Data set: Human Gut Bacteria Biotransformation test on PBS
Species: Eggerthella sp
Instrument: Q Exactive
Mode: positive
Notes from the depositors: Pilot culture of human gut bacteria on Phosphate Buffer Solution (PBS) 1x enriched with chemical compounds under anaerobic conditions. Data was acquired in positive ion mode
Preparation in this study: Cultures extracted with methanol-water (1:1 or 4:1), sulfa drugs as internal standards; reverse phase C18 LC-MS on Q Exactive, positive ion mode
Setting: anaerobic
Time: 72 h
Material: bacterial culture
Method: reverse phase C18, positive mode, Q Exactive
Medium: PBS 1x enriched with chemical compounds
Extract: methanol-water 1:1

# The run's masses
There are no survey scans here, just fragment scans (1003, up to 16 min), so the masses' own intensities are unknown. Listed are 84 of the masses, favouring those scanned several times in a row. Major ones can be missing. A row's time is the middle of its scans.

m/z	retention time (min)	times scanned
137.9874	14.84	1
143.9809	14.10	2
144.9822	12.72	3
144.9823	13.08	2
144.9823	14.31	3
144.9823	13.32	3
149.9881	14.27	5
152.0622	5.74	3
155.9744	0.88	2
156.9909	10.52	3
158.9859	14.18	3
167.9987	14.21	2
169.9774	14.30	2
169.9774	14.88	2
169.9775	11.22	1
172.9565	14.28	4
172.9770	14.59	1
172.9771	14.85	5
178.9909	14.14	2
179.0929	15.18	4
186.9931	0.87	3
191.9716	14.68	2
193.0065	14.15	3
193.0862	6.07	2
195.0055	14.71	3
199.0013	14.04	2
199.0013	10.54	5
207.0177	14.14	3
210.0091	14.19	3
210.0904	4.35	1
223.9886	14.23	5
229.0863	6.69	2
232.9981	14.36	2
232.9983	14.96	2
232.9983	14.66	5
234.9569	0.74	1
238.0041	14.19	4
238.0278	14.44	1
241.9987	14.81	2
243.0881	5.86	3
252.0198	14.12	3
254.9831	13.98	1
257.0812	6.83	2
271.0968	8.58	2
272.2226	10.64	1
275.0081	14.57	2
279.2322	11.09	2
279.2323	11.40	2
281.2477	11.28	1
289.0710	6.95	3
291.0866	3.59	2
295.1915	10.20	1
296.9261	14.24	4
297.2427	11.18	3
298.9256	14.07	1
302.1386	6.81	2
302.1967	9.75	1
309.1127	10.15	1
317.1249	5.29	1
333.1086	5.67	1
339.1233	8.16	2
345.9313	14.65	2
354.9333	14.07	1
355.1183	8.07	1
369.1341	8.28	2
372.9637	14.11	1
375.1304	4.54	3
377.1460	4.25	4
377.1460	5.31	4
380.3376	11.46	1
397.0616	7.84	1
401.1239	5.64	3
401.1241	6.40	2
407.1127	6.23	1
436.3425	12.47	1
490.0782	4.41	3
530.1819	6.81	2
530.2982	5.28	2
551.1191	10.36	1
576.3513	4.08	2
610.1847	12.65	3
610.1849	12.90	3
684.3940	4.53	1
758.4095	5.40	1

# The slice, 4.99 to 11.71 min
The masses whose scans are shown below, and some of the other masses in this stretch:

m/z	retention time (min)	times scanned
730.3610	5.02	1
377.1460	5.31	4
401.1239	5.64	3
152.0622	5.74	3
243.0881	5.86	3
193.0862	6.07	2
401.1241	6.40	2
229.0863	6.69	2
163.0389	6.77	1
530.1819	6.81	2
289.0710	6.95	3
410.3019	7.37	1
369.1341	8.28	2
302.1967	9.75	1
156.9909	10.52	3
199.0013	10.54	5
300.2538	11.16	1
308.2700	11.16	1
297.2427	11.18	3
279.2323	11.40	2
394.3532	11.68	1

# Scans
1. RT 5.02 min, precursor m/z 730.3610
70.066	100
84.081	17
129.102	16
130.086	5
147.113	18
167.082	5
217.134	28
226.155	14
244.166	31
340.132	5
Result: Likely formula C35H51N7O8S ([M+H]+, ion C35H52N7O8S+).
Peaks:
  m/z 70.066 C4H8N+
  m/z 84.081 C5H10N+
  m/z 129.102 C6H13N2O+
  m/z 130.086 C6H12NO2+
  m/z 147.113 C6H15N2O2+
  m/z 167.082 C8H11N2O2+
  m/z 217.134 C13H17N2O+
  m/z 226.155 C11H20N3O2+
  m/z 244.166 C11H22N3O3+
  m/z 340.132 C15H22N3O4S+
Structure candidates for C35H51N7O8S [M+H]+, most likely first:
  CSCCC(NC(=O)C1CCC(=O)N1)C(=O)N1CCCC1C(=O)NC(Cc1ccccc1)C(=O)N1CCCC1C(=O)NC(CCCCN)C(=O)O (in silico) (0.23)
  other (0.77)

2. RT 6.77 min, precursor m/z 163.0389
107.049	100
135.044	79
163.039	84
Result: Likely formula C9H6O3 ([M+H]+, ion C9H7O3+).
Peaks:
  m/z 107.049 C7H7O+
  m/z 135.044 C8H7O2+
  m/z 163.039 C9H7O3+ precursor
Structure candidates for C9H6O3 [M+H]+, most likely first:
  3-hydroxycumarine, O=c1oc2ccccc2cc1O (0.14)
  3-methyl-1-benzofuran-4,5-dione, Cc1coc2c1C(=O)C(=O)C=C2 (0.04)
  3-Methylphthalic anhydride, Cc1cccc2c1C(=O)OC2=O (0.04)
  other (0.78)

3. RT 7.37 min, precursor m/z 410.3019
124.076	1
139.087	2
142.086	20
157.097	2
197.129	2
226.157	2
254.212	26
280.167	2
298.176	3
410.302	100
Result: Likely formula C22H39N3O4 ([M+H]+, ion C22H40N3O4+).
Peaks:
  m/z 124.076 C7H10NO+
  m/z 139.087 C7H11N2O+
  m/z 142.086 C7H12NO2+
  m/z 157.097 C7H13N2O2+
  m/z 197.129 C10H17N2O2+
  m/z 254.212 C15H28NO2+
  m/z 298.176 C14H24N3O4+
  m/z 410.302 C22H40N3O4+ precursor

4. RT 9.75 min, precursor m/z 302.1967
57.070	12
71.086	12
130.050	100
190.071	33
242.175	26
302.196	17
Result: Likely formula C15H27NO5 ([M+H]+, ion C15H28NO5+).
Peaks:
  m/z 57.070 C4H9+
  m/z 71.086 C5H11+
  m/z 130.050 C5H8NO3+
  m/z 190.071 C7H12NO5+
  m/z 242.175 C13H24NO3+
  m/z 302.196 C15H28NO5+ precursor

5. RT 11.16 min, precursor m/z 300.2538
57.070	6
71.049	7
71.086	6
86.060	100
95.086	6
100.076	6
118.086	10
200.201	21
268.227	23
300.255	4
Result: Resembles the [M+H]+ spectrum of GABA-C12:0 (CCCCCCCCCCCC(=O)NCCCC(=O)O, m/z 286.2377); the precursor differs by +CH2. Formula C17H33NO3, [M+H]+. The formula is firmer than the structure.
Peaks:
  m/z 57.070 C4H9+
  m/z 71.086 C5H11+
  m/z 86.060 C4H8NO+
  m/z 95.086 C7H11+
  m/z 100.076 C5H10NO+
  m/z 118.086 C5H12NO2+
  m/z 300.255 C17H34NO3+ precursor

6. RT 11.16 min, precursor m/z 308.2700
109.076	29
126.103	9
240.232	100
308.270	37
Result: Likely formula C18H33N3O ([M+H]+, ion C18H34N3O+).
Peaks:
  m/z 109.076 C6H9N2+
  m/z 126.103 C6H12N3+
  m/z 240.232 C15H30NO+
  m/z 308.270 C18H34N3O+ precursor
Structure candidates for C18H33N3O [M+H]+, most likely first:
  CCCCCCCCCCCC(=O)NCCCn1cccn1 (in silico) (0.15)
  N-(3-imidazol-1-ylpropyl)dodecanamide, CCCCCCCCCCCC(=O)NCCCn1ccnc1 (0.03)
  other (0.82)

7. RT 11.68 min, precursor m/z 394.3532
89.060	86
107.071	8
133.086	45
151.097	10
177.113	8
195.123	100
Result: Likely formula C21H44O5 ([M+NH4]+, ion C21H48NO5+). Class: Organooxygen compounds.
Peaks:
  m/z 107.071 C4H11O3+
  m/z 151.097 C6H15O4+
  m/z 195.123 C8H19O5+
Structure candidates for C21H44O5 [M+NH4]+, most likely first:
  2-[2-[2-(2-tridecoxyethoxy)ethoxy]ethoxy]ethanol, CCCCCCCCCCCCCOCCOCCOCCOCCO (0.13)
  2-[2-[2-(2-tridecan-7-yloxyethoxy)ethoxy]ethoxy]ethanol, CCCCCCC(CCCCCC)OCCOCCOCCOCCO (0.06)
  CCCCCCCCCCCC(C)OCCOCCOCCOCCO (in silico) (0.04)
  other (0.77)

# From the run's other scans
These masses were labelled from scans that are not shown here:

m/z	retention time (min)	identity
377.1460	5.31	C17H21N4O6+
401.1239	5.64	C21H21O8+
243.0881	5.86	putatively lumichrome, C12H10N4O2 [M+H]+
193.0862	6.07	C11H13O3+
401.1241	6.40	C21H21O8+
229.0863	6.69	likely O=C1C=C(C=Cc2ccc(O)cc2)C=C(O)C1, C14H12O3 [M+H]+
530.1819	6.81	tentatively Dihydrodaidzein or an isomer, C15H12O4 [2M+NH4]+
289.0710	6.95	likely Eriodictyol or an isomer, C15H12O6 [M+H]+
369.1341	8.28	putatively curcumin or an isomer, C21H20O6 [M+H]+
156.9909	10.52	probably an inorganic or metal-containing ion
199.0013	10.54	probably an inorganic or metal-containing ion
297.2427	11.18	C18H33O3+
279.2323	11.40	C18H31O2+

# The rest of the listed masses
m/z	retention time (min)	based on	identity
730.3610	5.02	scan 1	probably C35H51N7O8S [M+H]+
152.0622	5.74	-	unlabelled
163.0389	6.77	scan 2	probably C9H6O3 [M+H]+
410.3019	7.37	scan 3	probably C22H39N3O4 [M+H]+
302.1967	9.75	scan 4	probably C15H27NO5 [M+H]+
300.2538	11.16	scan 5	probably C17H33NO3 [M+H]+
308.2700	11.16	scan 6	probably C18H33N3O [M+H]+
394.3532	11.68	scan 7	probably C21H44O5 [M+NH4]+